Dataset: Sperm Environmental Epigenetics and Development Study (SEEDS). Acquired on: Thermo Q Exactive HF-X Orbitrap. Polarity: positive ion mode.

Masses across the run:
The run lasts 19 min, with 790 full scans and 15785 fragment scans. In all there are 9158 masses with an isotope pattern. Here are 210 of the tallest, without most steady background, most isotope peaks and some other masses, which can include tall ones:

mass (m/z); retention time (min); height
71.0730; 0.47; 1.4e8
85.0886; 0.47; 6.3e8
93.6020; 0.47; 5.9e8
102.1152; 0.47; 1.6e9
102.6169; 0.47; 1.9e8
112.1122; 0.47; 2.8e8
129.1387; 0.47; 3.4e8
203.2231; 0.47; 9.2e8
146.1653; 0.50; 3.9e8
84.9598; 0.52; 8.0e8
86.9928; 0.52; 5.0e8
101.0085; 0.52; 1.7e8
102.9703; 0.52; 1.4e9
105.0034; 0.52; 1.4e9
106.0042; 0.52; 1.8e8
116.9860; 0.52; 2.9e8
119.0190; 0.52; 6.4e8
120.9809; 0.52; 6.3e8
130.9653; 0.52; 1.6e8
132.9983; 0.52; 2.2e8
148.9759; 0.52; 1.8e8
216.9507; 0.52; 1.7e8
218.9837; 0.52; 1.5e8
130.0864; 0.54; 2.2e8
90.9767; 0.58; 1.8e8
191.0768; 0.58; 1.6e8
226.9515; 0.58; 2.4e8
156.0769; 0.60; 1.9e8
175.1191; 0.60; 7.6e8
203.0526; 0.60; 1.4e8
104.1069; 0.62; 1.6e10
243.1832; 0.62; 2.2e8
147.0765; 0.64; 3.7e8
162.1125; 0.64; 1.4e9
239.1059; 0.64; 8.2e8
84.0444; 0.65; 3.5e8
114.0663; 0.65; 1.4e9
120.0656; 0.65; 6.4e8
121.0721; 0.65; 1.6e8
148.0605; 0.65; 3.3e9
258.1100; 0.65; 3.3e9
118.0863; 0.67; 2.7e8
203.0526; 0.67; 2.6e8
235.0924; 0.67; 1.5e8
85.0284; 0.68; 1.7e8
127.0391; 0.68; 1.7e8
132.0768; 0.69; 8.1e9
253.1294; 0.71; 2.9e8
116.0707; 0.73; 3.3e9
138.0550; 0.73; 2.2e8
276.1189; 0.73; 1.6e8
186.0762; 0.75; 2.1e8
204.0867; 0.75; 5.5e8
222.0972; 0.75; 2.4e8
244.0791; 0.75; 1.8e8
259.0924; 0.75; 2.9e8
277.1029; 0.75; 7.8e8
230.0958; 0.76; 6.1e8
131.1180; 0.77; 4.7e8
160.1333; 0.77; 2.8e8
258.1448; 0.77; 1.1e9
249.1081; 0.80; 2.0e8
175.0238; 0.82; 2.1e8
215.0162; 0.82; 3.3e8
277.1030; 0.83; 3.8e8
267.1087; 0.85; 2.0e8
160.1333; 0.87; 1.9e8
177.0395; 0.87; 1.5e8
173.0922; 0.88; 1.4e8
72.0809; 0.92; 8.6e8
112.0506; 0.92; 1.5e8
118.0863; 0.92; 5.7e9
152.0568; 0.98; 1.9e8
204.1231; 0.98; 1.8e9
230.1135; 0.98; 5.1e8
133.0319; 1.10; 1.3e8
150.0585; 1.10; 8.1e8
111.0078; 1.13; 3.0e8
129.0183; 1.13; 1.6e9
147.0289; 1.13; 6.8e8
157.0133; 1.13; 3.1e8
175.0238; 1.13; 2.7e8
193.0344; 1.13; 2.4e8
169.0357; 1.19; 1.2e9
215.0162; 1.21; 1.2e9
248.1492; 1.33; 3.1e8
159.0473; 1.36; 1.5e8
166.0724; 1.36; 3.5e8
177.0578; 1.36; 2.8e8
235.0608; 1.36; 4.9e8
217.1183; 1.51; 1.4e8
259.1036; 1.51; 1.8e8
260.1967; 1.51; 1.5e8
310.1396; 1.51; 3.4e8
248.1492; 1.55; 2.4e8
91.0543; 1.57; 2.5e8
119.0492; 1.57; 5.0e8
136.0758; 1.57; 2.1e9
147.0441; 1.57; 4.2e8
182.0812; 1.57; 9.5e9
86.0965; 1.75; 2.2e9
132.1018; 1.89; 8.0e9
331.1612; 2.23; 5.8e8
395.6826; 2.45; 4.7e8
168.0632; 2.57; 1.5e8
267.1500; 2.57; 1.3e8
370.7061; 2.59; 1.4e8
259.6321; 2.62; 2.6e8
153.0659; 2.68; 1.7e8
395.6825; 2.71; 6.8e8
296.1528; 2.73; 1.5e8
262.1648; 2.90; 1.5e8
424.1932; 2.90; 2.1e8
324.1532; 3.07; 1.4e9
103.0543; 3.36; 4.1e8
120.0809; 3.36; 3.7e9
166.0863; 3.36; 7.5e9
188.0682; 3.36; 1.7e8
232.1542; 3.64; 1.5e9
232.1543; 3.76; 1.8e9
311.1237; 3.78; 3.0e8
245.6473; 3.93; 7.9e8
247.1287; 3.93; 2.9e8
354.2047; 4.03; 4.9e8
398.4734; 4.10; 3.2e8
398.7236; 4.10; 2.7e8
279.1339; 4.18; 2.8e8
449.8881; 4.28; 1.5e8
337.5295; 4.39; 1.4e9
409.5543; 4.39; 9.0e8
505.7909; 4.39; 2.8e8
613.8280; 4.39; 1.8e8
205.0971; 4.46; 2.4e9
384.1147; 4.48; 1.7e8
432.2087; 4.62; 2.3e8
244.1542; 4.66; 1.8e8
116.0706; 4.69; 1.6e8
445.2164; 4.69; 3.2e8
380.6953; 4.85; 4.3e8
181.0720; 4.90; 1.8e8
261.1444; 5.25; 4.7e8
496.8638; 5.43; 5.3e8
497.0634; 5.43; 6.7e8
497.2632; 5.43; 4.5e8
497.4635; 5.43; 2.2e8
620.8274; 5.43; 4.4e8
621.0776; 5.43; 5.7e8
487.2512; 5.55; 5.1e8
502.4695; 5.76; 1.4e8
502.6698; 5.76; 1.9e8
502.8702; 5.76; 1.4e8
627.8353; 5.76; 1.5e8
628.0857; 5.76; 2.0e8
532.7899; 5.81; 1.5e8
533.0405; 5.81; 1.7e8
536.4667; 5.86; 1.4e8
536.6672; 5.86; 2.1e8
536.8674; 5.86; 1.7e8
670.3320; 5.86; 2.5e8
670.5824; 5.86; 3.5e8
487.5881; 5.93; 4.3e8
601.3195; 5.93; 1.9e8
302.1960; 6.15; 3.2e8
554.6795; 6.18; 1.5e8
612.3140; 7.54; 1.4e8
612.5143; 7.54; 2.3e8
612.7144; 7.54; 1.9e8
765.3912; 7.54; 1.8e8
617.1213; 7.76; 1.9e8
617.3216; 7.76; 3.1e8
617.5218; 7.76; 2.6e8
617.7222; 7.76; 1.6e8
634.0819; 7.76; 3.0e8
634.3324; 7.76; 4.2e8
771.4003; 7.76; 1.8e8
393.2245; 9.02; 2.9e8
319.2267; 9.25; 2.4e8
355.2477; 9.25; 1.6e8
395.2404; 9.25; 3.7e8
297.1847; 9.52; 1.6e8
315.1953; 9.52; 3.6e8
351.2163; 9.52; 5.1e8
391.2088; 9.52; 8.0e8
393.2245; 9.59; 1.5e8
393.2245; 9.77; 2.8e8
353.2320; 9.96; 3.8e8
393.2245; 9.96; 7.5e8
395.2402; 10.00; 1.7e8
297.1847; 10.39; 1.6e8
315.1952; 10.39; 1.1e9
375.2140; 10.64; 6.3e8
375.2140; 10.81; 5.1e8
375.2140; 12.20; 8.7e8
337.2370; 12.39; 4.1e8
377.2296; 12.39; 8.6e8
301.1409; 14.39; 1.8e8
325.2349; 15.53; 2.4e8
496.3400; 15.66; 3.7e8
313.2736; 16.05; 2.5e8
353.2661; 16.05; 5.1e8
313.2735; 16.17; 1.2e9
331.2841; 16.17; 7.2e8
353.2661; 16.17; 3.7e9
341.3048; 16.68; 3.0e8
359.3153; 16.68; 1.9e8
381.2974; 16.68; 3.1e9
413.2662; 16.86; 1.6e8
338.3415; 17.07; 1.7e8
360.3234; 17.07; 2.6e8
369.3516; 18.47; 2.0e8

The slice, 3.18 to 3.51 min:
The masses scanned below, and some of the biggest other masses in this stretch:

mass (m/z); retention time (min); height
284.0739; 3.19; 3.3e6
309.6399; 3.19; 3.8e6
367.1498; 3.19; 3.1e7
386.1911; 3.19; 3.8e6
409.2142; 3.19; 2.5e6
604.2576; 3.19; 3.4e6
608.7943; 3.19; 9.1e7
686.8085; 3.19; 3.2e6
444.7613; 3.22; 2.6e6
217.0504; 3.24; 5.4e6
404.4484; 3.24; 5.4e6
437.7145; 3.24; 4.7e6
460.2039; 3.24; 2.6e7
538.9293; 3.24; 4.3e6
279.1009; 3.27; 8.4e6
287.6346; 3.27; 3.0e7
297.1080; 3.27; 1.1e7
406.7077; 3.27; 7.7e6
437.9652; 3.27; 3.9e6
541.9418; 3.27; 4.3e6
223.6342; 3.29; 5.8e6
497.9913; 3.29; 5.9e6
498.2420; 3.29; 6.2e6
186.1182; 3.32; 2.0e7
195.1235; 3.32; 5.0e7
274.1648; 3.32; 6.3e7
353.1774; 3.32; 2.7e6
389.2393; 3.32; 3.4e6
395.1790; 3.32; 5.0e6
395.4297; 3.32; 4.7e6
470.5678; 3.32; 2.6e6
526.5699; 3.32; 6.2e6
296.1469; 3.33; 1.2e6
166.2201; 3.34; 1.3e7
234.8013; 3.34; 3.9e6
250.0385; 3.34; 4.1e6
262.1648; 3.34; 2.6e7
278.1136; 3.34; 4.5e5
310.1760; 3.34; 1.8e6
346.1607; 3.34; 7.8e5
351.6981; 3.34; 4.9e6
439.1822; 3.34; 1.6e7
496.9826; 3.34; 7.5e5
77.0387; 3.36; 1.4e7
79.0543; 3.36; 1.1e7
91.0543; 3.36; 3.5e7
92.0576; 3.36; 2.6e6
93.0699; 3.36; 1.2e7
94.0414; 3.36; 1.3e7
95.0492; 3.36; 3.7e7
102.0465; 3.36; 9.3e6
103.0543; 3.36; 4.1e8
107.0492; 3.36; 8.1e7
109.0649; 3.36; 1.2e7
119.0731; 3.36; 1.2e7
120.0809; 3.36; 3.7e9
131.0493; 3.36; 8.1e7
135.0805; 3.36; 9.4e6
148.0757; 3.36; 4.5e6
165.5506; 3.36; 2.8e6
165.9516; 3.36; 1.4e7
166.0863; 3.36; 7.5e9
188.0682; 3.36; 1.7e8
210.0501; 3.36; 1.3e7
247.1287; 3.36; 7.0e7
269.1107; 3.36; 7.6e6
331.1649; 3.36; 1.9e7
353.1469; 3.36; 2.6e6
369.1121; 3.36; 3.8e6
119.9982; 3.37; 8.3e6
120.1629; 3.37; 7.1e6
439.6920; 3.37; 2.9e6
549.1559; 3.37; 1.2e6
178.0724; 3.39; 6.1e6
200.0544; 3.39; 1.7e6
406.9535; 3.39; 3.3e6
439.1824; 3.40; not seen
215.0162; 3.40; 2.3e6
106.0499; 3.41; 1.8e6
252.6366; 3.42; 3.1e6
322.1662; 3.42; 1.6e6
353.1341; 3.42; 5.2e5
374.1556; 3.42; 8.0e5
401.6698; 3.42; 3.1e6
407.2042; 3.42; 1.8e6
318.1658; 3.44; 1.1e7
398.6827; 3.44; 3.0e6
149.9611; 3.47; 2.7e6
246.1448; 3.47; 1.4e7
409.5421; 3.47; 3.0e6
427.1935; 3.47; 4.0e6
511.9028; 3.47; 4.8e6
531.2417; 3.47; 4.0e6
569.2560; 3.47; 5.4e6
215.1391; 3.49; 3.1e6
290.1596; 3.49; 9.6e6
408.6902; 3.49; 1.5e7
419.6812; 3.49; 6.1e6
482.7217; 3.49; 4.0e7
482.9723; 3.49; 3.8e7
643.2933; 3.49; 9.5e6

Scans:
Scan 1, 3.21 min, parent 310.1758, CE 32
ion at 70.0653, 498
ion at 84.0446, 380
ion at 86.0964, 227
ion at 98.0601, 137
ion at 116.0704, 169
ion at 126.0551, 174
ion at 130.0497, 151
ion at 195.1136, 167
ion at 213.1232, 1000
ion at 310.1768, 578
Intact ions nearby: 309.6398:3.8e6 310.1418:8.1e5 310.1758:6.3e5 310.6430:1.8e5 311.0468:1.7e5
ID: [M+H]+ of C15H23N3O4; probably Pro-Pro-Pro, O=C(O)C1CCCN1C(=O)C1CCCN1C(=O)C1CCCN1 or a near isomer. Estimated probability 0.70. The spectrum may be mixed.
Peak assignments: 70.0653 C4H8N+ | 84.0446 C4H6NO+ | 86.0964 C5H12N+ | 98.0601 C5H8NO+ | 116.0704 C5H10NO2+ | 126.0551 C6H8NO2+ | 130.0497 C5H8NO3+ | 195.1136 C10H15N2O2+ | 213.1232 C10H17N2O3+ | 310.1768 precursor

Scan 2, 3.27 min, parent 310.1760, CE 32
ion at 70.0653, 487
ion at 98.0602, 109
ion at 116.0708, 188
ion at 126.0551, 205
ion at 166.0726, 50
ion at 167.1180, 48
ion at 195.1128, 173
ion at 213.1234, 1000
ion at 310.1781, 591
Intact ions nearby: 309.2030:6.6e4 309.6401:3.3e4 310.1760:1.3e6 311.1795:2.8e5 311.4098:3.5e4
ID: [M+H]+ of C15H23N3O4; probably Pro-Pro-Pro, O=C(O)C1CCCN1C(=O)C1CCCN1C(=O)C1CCCN1 or a near isomer. Estimated probability 0.79.
Peak assignments: 70.0653 C4H8N+ | 98.0602 C5H8NO+ | 116.0708 C5H10NO2+ | 126.0551 C6H8NO2+ | 167.1180 C9H15N2O+ | 195.1128 C10H15N2O2+ | 213.1234 C10H17N2O3+ | 310.1781 precursor

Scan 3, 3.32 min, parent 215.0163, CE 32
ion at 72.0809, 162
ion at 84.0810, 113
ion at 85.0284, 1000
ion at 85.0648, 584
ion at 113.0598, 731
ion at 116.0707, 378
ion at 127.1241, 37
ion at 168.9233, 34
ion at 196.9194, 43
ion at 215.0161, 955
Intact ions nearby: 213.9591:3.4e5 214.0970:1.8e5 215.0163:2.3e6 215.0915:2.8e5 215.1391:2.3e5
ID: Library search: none. No formula scored well. By mass alone: 85.0284 C4H5O2+.

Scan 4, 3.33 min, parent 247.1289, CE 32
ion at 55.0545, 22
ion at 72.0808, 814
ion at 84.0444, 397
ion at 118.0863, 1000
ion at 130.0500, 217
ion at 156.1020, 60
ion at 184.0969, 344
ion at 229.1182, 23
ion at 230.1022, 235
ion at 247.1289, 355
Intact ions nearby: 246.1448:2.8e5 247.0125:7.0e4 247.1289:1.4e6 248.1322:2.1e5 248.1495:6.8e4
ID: Likely gamma-glutamylvaline, CC(C)C(NC(=O)CCC(N)C(=O)O)C(=O)O (C10H18N2O5, [M+H]+). Estimated probability 0.71. Likely class: Carboxylic acids and derivatives.
Structure candidates for C10H18N2O5 [M+H]+, most likely first: gamma-glutamylvaline, CC(C)C(NC(=O)CCC(N)C(=O)O)C(=O)O 0.71 | 2-amino-5-[[(1S)-1-carboxybutyl]amino]-5-oxopentanoic acid, CCCC(NC(=O)CCC(N)C(=O)O)C(=O)O 0.04 | none of these 0.25
Peak assignments: 72.0808 C4H10N+ valine immonium | 84.0444 C4H6NO+ | 118.0863 C5H12NO2+ (piece *NC(C(=O)O)C(C)C) | 130.0500 C5H8NO3+ (piece *C(=O)CCC(N)C(=O)O) | 156.1020 C8H14NO2+ | 184.0969 C9H14NO3+ | 230.1022 C10H16NO5+ | 247.1289 precursor

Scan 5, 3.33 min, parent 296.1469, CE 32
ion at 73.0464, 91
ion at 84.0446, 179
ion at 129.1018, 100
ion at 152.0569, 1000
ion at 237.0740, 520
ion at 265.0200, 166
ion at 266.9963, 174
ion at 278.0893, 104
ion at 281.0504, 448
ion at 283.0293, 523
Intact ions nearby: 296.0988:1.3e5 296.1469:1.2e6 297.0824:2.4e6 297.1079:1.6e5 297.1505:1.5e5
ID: Composition C13H23NNaO5+; not identified further. Another ion of the same compound would help confirm this. Some main peaks are unassigned, so the spectrum may be mixed.

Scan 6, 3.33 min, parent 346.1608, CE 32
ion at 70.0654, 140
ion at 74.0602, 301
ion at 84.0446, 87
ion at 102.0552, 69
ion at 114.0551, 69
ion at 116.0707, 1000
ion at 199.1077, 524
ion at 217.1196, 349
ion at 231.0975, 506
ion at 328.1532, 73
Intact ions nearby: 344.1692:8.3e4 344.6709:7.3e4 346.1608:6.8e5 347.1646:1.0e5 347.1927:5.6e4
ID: Ion C14H24N3O7+, likely [M+H]+ of C14H23N3O7; structure open. Estimated probability 1.00.
Peak assignments: 70.0654 C4H8N+ | 74.0602 C3H8NO+ | 84.0446 C4H6NO+ | 102.0552 C4H8NO2+ | 114.0551 C5H8NO2+ | 116.0707 C5H10NO2+ | 199.1077 C9H15N2O3+ | 231.0975 C9H15N2O5+

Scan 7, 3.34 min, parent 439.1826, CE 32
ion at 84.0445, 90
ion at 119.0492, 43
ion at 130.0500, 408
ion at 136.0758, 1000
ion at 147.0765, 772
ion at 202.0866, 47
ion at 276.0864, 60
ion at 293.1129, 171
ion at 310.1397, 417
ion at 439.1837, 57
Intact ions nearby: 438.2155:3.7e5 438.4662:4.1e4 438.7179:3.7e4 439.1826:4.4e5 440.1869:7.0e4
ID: Ion C19H27N4O8+, likely [M+H]+ of C19H26N4O8; structure open. Estimated probability 1.00. Likely class: Carboxylic acids and derivatives.
Structure candidates for C19H26N4O8 [M+H]+, most likely first: NC(=O)CCC(NC(=O)C(Cc1ccc(O)cc1)NC(=O)CCC(N)C(=O)O)C(=O)O (in silico) 0.22 | none of these 0.78
Peak assignments: 84.0445 C4H6NO+ | 119.0492 C8H7O+ | 130.0500 C5H8NO3+ | 136.0758 C8H10NO+ | 147.0765 C5H11N2O3+ | 202.0866 C12H12NO2+ | 276.0864 C14H14NO5+ | 293.1129 C14H17N2O5+ | 310.1397 C14H20N3O5+ | 439.1837 precursor

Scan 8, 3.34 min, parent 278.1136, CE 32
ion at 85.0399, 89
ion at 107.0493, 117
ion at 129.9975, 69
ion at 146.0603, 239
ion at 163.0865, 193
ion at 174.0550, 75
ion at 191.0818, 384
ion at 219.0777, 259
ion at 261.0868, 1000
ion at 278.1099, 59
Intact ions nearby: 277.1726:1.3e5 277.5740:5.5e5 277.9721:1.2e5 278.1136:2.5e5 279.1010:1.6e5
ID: Ion C13H16N3O4+, likely [M+H]+ of C13H15N3O4; structure open. Estimated probability 0.81. The spectrum may be mixed.
Structure candidates for C13H15N3O4 [M+H]+, most likely first: NC(=O)CC1NC(=O)C(Cc2ccc(O)cc2)NC1=O (in silico) 0.18 | none of these 0.82
Peak assignments: 85.0399 C3H5N2O+ | 107.0493 C7H7O+ | 146.0603 C9H8NO+ | 163.0865 C9H11N2O+ | 174.0550 C10H8NO2+ | 191.0818 C10H11N2O2+ | 261.0868 C13H13N2O4+

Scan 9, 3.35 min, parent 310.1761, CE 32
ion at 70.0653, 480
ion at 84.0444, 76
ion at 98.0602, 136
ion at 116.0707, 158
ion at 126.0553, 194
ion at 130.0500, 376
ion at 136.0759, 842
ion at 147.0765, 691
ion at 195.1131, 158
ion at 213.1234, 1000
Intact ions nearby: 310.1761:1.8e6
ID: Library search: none. Candidate ion formulas, none certain: C15H24N3O4+, score 0.68. The first would be C15H23N3O4 as [M+H]+. Assuming C15H24N3O4+: assigned product ions: 213.1234 C10H17N2O3+, 195.1131 C10H15N2O2+, 147.0765 C5H11N2O3+, 136.0759 C8H10NO+, 130.0500 C5H8NO3+, 126.0553 C6H8NO2+, 116.0707 C5H10NO2+, 98.0602 C5H8NO+, 84.0444 C4H6NO+, 70.0653 C4H8N+.

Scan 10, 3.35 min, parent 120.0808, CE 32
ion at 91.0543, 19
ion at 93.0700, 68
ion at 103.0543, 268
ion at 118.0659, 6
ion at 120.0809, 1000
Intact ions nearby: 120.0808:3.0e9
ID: Composition C8H10N+; not identified further. Possibly formed in the source. Estimated probability 1.00.
Peak assignments: 91.0543 C7H7+ | 93.0700 C7H9+ | 103.0543 C8H7+ | 120.0809 precursor

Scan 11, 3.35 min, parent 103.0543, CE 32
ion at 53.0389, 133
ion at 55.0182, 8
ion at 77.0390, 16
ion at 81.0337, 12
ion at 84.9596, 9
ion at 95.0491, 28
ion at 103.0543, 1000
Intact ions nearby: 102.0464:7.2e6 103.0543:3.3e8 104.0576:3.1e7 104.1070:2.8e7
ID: Comes out with scan 10, whose fragments include this mass, so it may be a piece formed before the scan. From this scan alone: Composition C8H7+; not identified further. Possibly formed in the source. Estimated probability 1.00.
Peak assignments: 53.0389 C4H5+ | 77.0390 C6H5+ | 103.0543 precursor

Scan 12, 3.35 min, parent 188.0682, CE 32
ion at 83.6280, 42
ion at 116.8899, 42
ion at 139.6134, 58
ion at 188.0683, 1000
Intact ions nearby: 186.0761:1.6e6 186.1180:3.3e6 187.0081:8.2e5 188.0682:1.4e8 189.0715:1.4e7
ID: Composition C9H11NNaO2+; not identified further. Another ion of the same compound would help confirm this.

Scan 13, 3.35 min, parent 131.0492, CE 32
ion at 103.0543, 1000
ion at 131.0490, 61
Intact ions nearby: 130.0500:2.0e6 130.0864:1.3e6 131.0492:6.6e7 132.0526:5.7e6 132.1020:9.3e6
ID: Composition C9H7O+; not identified further. Estimated probability 0.99.
Peak assignments: 103.0543 C8H7+ | 131.0490 precursor

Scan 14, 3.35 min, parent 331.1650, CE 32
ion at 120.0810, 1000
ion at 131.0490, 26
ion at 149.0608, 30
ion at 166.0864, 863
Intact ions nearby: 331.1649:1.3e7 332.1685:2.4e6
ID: Comes out with scan 12, and together they fit one molecule, C9H11NO2, as [M+Na]+ there and [2M+H]+ here. The ion is then C18H23N2O4+.
Peak assignments: 120.0810 C8H10N+ | 166.0864 C9H12NO2+

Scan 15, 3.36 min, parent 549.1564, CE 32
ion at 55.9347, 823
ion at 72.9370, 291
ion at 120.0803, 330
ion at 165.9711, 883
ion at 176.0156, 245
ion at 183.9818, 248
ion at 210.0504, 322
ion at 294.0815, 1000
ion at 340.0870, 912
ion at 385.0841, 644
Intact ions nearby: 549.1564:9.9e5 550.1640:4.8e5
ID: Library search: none. No formula scored well. By mass alone: 120.0803 C8H10N+.

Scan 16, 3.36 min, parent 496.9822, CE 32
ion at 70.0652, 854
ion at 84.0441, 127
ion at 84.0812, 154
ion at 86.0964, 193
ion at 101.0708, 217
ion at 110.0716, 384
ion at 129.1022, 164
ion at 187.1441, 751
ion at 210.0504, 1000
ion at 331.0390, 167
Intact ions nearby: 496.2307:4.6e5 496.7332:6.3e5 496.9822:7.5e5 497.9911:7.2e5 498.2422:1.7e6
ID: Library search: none. No formula scored well. By mass alone: 129.1022 C6H13N2O+, 110.0716 C5H8N3+, 101.0708 C4H9N2O+, 86.0964 C5H12N+, 84.0812 C5H10N+, 84.0441 C4H6NO+, 70.0652 C4H8N+.

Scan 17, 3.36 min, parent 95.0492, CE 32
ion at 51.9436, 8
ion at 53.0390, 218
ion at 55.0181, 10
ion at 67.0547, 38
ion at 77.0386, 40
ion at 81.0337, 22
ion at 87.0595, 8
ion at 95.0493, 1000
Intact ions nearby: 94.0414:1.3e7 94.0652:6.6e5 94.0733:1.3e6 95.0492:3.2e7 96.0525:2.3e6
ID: Composition C6H7O+; not identified further. Estimated probability 1.00.
Peak assignments: 53.0390 C4H5+ | 55.0181 C3H3O+ | 67.0547 C5H7+ | 77.0386 C6H5+ | 81.0337 C5H5O+ | 95.0493 precursor

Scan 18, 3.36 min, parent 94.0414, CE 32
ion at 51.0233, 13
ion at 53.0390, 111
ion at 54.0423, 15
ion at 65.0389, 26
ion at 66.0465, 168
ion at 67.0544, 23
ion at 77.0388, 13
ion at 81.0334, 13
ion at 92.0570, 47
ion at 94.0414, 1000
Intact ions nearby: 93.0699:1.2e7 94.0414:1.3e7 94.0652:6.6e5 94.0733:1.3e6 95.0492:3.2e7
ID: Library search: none. No formula scored well. Losses from the precursor: CO to 66.0465. By mass alone: 81.0334 C5H5O+, 77.0388 C6H5+, 65.0389 C5H5+, 53.0390 C4H5+, 51.0233 C4H3+.

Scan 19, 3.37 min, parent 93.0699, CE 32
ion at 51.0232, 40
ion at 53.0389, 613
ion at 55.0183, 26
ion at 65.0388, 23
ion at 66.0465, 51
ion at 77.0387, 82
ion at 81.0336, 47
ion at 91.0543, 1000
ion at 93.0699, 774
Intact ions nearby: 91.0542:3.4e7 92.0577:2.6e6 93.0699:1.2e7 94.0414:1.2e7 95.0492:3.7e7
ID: Appears at about the same time as scan 10, which has this ion among its fragments, so it may be a piece broken off in the ion source. Without that clue: Composition C7H9+; not identified further.

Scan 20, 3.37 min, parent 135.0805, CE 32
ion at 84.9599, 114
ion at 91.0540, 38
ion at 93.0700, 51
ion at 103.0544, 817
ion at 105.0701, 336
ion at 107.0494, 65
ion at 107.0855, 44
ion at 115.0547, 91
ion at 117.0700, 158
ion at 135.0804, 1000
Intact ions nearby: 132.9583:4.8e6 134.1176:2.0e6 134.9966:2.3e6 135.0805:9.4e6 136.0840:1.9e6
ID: Composition C9H11O+; not identified further. Estimated probability 1.00.
Peak assignments: 91.0540 C7H7+ | 93.0700 C7H9+ | 103.0544 C8H7+ | 105.0701 C8H9+ | 107.0494 C7H7O+ | 107.0855 C8H11+ | 117.0700 C9H9+ | 135.0804 precursor

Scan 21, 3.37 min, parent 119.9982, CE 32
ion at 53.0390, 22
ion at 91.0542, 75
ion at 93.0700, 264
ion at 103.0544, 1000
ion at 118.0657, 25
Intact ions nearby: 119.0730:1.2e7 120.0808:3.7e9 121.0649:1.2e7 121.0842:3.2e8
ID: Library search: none. No formula scored well. The spectrum may be mixed.

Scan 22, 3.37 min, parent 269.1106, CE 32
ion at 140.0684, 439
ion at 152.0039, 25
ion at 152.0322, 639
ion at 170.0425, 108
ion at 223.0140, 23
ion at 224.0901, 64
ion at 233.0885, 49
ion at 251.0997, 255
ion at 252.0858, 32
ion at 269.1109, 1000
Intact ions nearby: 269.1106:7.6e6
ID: Comes out with scan 4, and the two masses fit one molecule, C10H18N2O5, as [M+H]+ there and [M+Na]+ here. The ion is then C10H18N2NaO5+.
Structure candidates for C10H18N2O5 [M+Na]+, most likely first: gamma-glutamylvaline, CC(C)C(NC(=O)CCC(N)C(=O)O)C(=O)O 0.09 | CC(C)C(N)C(=O)OC(=O)CCC(N)C(=O)O 0.07 | none of these 0.84
Peak assignments: 140.0684 C5H11NNaO2+ | 152.0322 C5H7NNaO3+ | 170.0425 C5H9NNaO4+ | 224.0901 C9H15NNaO4+ | 251.0997 C10H16N2NaO4+ | 269.1109 precursor

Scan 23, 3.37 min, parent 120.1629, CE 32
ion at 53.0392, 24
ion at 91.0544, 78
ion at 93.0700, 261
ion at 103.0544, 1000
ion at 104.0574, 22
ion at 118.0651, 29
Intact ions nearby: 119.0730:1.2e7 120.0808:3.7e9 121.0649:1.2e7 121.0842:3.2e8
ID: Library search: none. No formula scored well. The spectrum may be mixed.

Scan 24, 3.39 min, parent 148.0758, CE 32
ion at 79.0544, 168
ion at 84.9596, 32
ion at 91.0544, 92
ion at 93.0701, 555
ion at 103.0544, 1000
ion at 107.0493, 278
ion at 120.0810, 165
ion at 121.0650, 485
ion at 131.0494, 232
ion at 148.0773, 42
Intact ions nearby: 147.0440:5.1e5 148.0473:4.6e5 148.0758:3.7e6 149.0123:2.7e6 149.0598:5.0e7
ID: Composition C9H10NO+; not identified further. Estimated probability 1.00.
Peak assignments: 79.0544 C6H7+ | 91.0544 C7H7+ | 93.0701 C7H9+ | 103.0544 C8H7+ | 107.0493 C7H7O+ | 120.0810 C8H10N+ | 121.0650 C8H9O+ | 131.0494 C9H7O+ | 148.0773 precursor

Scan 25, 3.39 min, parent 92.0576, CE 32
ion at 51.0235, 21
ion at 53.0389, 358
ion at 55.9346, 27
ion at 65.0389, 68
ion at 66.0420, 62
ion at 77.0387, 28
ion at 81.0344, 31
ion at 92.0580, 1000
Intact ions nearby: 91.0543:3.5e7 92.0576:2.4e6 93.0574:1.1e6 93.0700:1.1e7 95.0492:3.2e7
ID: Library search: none. No formula scored well.

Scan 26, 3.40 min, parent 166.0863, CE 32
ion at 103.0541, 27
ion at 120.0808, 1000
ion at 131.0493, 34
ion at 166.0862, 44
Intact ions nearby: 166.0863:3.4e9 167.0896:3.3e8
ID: Elutes with scan 12, and the two masses fit one molecule, C9H11NO2, as [M+Na]+ there and [M+H]+ here. Neutral formula C9H11NO2 ([M+H]+); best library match Phenylalanine, SMILES NC(Cc1ccccc1)C(=O)O.
Peak assignments: 103.0541 C8H7+ | 120.0808 C8H10N+ | 131.0493 C9H7O+ | 166.0862 precursor

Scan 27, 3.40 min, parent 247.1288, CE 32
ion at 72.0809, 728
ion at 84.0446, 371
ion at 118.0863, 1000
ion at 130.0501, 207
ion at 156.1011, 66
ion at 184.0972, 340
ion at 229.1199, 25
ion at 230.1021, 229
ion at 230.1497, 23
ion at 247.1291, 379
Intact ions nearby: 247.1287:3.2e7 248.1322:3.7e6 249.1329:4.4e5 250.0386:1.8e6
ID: Composition C10H19N2O5+; not identified further. Estimated probability 1.00.
Peak assignments: 72.0809 C4H10N+ | 84.0446 C4H6NO+ | 118.0863 C5H12NO2+ | 130.0501 C5H8NO3+ | 156.1011 C8H14NO2+ | 184.0972 C9H14NO3+ | 230.1021 C10H16NO5+ | 247.1291 precursor

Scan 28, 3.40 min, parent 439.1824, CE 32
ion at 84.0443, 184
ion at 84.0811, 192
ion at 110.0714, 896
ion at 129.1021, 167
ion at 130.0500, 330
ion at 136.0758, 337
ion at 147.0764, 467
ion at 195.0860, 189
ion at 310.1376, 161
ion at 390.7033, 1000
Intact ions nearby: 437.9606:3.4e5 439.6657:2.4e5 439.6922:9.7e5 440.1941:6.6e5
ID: Ion C19H27N4O8+, likely [M+H]+ of C19H26N4O8; structure open. This scan alone may not settle the call. Estimated probability 0.93.
Structure candidates for C19H26N4O8 [M+H]+, most likely first: NC(=O)CCC(NC(=O)C(Cc1ccc(O)cc1)NC(=O)CCC(N)C(=O)O)C(=O)O (in silico) 0.20 | none of these 0.80
Peak assignments: 84.0443 C4H6NO+ | 84.0811 C5H10N+ | 110.0714 C5H8N3+ | 129.1021 C6H13N2O+ | 130.0500 C5H8NO3+ | 136.0758 C8H10NO+ | 147.0764 C5H11N2O3+ | 195.0860 C7H15O6+

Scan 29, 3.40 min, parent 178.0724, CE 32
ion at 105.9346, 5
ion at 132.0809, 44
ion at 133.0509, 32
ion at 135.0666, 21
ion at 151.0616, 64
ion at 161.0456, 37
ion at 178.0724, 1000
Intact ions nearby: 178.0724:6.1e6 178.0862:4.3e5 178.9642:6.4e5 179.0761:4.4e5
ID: Ion C7H8N5O+, likely [M+H]+ of C7H7N5O; structure open. Estimated probability 0.87.
Structure candidates for C7H7N5O [M+H]+, most likely first: 2-Amino-4-hydroxypteridine, Cc1cnc2[nH]c(=N)nc(O)c2n1 0.27 | 2-amino-7-methylpteridin-4-ol, Cc1cnc2c(O)nc(N)nc2n1 0.07 | 2,4-diamino-7H-pyrrolo[2,3-d]pyrimidine-5-carbaldehyde, Nc1nc(N)c2c(C=O)c[nH]c2n1 0.04 | none of these 0.62
Peak assignments: 133.0509 C6H5N4+ | 135.0666 C6H7N4+ | 151.0616 C6H7N4O+ | 161.0456 C7H5N4O+ | 178.0724 precursor

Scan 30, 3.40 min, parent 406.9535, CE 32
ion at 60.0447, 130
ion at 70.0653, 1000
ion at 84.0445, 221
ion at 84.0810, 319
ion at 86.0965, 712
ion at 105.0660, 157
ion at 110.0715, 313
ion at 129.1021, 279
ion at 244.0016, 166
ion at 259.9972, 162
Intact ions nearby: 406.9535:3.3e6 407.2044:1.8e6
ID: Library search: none. No formula scored well. By mass alone: 129.1021 C6H13N2O+, 110.0715 C5H8N3+, 105.0660 C3H9N2O2+, 86.0965 C5H12N+, 84.0810 C5H10N+, 84.0445 C4H6NO+, 70.0653 C4H8N+, 60.0447 C2H6NO+.

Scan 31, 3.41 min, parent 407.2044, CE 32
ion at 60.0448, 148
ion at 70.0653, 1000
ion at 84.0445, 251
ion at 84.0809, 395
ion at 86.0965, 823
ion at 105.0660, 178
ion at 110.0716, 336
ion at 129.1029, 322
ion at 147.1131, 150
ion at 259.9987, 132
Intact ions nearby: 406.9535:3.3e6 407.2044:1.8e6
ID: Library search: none. No formula scored well. By mass alone: 147.1131 C6H15N2O2+, 129.1029 C6H13N2O+, 110.0716 C5H8N3+, 105.0660 C3H9N2O2+, 86.0965 C5H12N+, 84.0809 C5H10N+, 84.0445 C4H6NO+, 70.0653 C4H8N+, 60.0448 C2H6NO+. The spectrum may be mixed.

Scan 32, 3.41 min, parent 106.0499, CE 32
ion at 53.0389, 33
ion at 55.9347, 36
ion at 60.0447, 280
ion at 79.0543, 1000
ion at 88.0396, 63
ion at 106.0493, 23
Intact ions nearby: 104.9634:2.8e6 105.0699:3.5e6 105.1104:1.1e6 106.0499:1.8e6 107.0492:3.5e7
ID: Composition C3H8NO3+; not identified further. Another ion of the same compound would help confirm this. Some main peaks are unassigned, so the spectrum may be mixed.

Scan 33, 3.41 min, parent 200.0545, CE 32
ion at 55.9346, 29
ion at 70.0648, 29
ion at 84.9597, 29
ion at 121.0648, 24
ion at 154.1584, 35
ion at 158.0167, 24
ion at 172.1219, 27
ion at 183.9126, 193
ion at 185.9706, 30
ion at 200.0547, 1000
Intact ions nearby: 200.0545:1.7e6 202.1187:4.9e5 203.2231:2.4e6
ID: Comes out with scan 29, and the two masses fit one molecule, C7H7N5O, as [M+H]+ there and [M+Na]+ here. The ion is then C7H7N5NaO+.

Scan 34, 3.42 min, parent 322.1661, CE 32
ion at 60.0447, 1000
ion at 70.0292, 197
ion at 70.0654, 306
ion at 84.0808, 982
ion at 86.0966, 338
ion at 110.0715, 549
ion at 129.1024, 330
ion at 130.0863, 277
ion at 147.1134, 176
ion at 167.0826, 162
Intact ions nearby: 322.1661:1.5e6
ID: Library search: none. No formula scored well. By mass alone: 147.1134 C6H15N2O2+, 130.0863 C6H12NO2+, 129.1024 C6H13N2O+, 110.0715 C5H8N3+, 86.0966 C5H12N+, 84.0808 C5H10N+, 70.0654 C4H8N+, 70.0292 C3H4NO+, 60.0447 C2H6NO+.

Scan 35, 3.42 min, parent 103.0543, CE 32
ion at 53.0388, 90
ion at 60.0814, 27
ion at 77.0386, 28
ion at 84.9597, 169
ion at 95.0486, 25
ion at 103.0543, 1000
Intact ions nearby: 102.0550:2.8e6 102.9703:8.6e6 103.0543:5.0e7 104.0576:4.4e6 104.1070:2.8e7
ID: Appears at about the same time as scan 10, which has this ion among its fragments, so it may be a piece broken off in the ion source. Without that clue: Composition C8H7+; not identified further. Possibly formed in the source.

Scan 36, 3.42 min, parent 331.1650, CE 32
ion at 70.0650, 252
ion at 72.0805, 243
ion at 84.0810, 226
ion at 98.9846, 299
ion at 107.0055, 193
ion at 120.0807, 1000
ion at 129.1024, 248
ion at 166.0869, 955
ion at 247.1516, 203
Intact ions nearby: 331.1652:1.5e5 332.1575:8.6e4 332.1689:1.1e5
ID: Comes out with scan 26, and together they fit one molecule, C9H11NO2, as [M+H]+ there and [2M+H]+ here. Going by this scan only: Possibly a dimer of the ion at 166.0869. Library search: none. No formula scored well. By mass alone: 166.0869 C9H12NO2+, 129.1024 C6H13N2O+, 120.0807 C8H10N+, 84.0810 C5H10N+, 72.0805 C4H10N+, 70.0650 C4H8N+.

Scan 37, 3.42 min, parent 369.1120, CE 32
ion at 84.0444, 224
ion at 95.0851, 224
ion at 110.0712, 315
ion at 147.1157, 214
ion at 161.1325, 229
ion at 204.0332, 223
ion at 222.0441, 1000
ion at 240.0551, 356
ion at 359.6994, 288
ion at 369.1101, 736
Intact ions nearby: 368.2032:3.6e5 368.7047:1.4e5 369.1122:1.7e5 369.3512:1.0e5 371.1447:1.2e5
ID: Tentative composition C16H21N2O6S+. The call may need more than this one scan. Estimated probability 0.53. The spectrum may be mixed.
Structure candidates for C16H20N2O6S [M+H]+, most likely first: CC1(C)SC(C(NC(=O)C(O)c2ccccc2)C(=O)O)NC1C(=O)O 0.27 | none of these 0.73
Peak assignments: 84.0444 C4H6NO+ | 95.0851 C7H11+ | 161.1325 C12H17+ | 204.0332 C7H10NO4S+ | 222.0441 C7H12NO5S+ | 369.1101 precursor

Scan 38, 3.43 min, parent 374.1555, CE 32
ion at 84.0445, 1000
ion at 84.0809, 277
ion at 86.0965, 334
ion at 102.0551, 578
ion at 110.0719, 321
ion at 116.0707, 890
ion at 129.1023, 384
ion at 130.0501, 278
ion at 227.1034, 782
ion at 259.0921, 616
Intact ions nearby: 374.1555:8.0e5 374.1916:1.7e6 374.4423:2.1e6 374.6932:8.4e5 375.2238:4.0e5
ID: Ion C15H24N3O8+, likely [M+H]+ of C15H23N3O8; structure open. Estimated probability 0.97.
Peak assignments: 84.0445 C4H6NO+ | 84.0809 C5H10N+ | 86.0965 C5H12N+ | 102.0551 C4H8NO2+ | 110.0719 C5H8N3+ | 116.0707 C5H10NO2+ | 129.1023 C6H13N2O+ | 130.0501 C5H8NO3+ | 227.1034 C10H15N2O4+ | 259.0921 C10H15N2O6+

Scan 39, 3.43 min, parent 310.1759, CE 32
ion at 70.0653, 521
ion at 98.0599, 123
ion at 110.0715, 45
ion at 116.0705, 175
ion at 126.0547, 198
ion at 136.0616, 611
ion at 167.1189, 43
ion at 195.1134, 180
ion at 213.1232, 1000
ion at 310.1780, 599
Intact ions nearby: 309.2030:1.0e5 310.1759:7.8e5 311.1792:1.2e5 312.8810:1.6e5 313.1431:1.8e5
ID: [M+H]+ of C15H23N3O4; probably Pro-Pro-Pro, O=C(O)C1CCCN1C(=O)C1CCCN1C(=O)C1CCCN1 or a near isomer. Estimated probability 0.76.
Peak assignments: 70.0653 C4H8N+ | 98.0599 C5H8NO+ | 110.0715 C5H8N3+ | 116.0705 C5H10NO2+ | 126.0547 C6H8NO2+ | 167.1189 C9H15N2O+ | 195.1134 C10H15N2O2+ | 213.1232 C10H17N2O3+ | 310.1780 precursor

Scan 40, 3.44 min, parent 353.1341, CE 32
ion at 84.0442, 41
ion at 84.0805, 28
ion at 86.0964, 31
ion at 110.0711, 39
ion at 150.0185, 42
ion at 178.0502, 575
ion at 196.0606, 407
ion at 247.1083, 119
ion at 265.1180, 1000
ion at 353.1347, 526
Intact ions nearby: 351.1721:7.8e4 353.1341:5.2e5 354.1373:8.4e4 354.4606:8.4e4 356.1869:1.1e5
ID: Tentative composition C16H21N2O7+. Another ion of the same compound would help confirm this. Estimated probability 0.75.
Peak assignments: 84.0442 C4H6NO+ | 150.0185 C7H4NO3+ | 178.0502 C9H8NO3+ | 196.0606 C9H10NO4+ | 247.1083 C13H15N2O3+ | 265.1180 C13H17N2O4+ | 353.1347 precursor

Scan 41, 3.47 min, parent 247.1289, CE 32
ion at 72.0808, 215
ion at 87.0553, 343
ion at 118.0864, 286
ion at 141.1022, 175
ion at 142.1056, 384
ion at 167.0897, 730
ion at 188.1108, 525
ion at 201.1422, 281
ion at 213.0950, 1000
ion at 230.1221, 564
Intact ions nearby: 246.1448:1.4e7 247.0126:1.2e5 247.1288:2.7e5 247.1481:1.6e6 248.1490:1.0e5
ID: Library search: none. No formula scored well. By mass alone: 141.1022 C7H13N2O+, 118.0864 C5H12NO2+, 87.0553 C3H7N2O+, 72.0808 C4H10N+. The spectrum may be mixed.

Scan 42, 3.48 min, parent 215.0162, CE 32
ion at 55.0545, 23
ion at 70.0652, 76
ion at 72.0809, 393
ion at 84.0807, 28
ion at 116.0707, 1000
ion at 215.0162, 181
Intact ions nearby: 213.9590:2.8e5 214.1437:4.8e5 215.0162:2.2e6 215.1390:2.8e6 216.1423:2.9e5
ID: Tentative composition C6H8NaO7+. Some main peaks are unassigned, so the spectrum may be mixed. The spectrum may be mixed.

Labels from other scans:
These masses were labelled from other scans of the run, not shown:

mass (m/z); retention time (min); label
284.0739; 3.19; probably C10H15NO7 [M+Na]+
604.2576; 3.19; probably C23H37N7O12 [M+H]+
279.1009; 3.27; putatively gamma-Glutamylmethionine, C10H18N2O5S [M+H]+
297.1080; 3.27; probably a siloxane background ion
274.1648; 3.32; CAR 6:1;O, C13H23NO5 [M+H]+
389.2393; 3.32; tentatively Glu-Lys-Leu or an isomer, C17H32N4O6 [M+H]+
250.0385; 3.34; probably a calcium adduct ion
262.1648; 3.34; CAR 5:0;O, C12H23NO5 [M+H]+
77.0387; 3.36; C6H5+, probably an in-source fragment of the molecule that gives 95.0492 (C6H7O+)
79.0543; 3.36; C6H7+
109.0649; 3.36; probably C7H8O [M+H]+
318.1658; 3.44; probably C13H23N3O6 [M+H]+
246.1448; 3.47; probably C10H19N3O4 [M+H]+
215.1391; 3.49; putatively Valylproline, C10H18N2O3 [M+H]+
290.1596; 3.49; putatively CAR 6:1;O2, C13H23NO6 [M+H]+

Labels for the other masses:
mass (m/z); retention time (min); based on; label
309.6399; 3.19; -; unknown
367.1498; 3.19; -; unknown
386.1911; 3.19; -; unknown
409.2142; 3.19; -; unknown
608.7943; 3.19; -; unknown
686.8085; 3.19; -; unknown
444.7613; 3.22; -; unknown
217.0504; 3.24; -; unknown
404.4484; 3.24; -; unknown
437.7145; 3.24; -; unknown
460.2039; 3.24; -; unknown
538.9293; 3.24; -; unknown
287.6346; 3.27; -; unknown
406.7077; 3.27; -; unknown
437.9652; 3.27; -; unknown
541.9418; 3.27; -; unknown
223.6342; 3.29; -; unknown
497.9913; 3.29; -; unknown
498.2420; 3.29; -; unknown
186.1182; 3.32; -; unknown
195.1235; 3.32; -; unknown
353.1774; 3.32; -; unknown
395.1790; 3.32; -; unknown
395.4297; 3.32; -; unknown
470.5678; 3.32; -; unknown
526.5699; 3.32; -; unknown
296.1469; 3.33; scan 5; probably C13H23NNaO5+ (the spectrum may be mixed)
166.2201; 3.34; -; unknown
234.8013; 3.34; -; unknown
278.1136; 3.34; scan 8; probably C13H15N3O4 [M+H]+ (the spectrum may be mixed)
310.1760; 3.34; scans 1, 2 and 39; likely Pro-Pro-Pro or an isomer, C15H23N3O4 [M+H]+ (the spectrum may be mixed)
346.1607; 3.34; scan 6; probably C14H23N3O7 [M+H]+
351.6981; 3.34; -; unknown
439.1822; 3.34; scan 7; probably C19H26N4O8 [M+H]+
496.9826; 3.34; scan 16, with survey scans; probably an isotope peak of 496.4818
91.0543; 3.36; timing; probably [M+H-H2O]+ of the molecule that gives 109.0649 (C7H8O)
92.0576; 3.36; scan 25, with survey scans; probably an isotope peak of 91.0543
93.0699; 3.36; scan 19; probably C7H9+
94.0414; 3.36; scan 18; unknown
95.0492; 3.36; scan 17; C6H7O+
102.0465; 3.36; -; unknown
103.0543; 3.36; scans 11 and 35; C8H7+
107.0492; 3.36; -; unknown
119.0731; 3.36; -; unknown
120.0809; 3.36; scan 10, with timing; C8H10N+, probably an in-source fragment of the molecule that gives 166.0863 (putatively Phenylalanine)
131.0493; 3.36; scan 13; C9H7O+
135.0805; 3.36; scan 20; C9H11O+
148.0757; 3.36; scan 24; C9H10NO+
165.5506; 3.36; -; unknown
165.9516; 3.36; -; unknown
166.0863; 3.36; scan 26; putatively Phenylalanine, C9H11NO2 [M+H]+
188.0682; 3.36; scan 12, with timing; probably [M+Na]+ of the molecule that gives 166.0863 (putatively Phenylalanine)
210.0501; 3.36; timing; probably [M+2Na-H]+ of the molecule that gives 166.0863 (putatively Phenylalanine)
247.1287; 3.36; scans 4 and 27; likely gamma-glutamylvaline, C10H18N2O5 [M+H]+
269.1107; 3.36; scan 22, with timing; probably [M+Na]+ of the molecule that gives 247.1287 (likely gamma-glutamylvaline)
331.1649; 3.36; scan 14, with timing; probably [2M+H]+ of the molecule that gives 166.0863 (putatively Phenylalanine)
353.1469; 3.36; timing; probably [2M+Na]+ of the molecule that gives 166.0863 (putatively Phenylalanine)
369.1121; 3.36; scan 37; tentatively C16H21N2O6S+ (the spectrum may be mixed)
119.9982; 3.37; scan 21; unknown
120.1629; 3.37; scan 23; unknown
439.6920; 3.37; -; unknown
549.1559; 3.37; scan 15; unknown
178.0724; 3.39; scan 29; probably C7H7N5O [M+H]+
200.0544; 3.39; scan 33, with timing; probably [M+Na]+ of the molecule that gives 178.0724 (C7H7N5O)
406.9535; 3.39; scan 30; unknown
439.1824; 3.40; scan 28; probably C19H26N4O8 [M+H]+ (not in the survey scan, so doubtful)
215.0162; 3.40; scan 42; tentatively C6H8NaO7+ (the spectrum may be mixed)
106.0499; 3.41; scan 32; probably C3H8NO3+ (the spectrum may be mixed)
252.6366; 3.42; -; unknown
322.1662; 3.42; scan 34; unknown
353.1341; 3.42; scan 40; tentatively C16H21N2O7+
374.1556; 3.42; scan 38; probably C15H23N3O8 [M+H]+
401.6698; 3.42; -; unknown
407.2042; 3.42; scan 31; unknown
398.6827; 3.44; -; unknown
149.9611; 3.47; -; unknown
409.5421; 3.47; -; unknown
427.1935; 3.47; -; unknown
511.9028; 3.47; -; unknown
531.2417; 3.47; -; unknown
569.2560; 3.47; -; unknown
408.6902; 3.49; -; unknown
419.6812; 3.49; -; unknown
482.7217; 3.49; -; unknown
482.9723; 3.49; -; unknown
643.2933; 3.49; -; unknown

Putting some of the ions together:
- At 3.36 min, 6 masses probably come from one molecule, putatively Phenylalanine (C9H11NO2): 166.0863 [M+H]+, 188.0682 [M+Na]+, 210.0501 [M+2Na-H]+, 331.1649 [2M+H]+, 353.1469 [2M+Na]+ and 120.0809 fragment.
- At 3.36 min, 2 masses probably come from one molecule, likely gamma-glutamylvaline (C10H18N2O5): 247.1287 [M+H]+ and 269.1107 [M+Na]+.
- At 3.36 min, 2 masses probably come from one molecule, C7H8O: 109.0649 [M+H]+ and 91.0543 [M+H-H2O]+.
- At 3.39 min, 2 masses probably come from one molecule, C7H7N5O: 178.0724 [M+H]+ and 200.0544 [M+Na]+.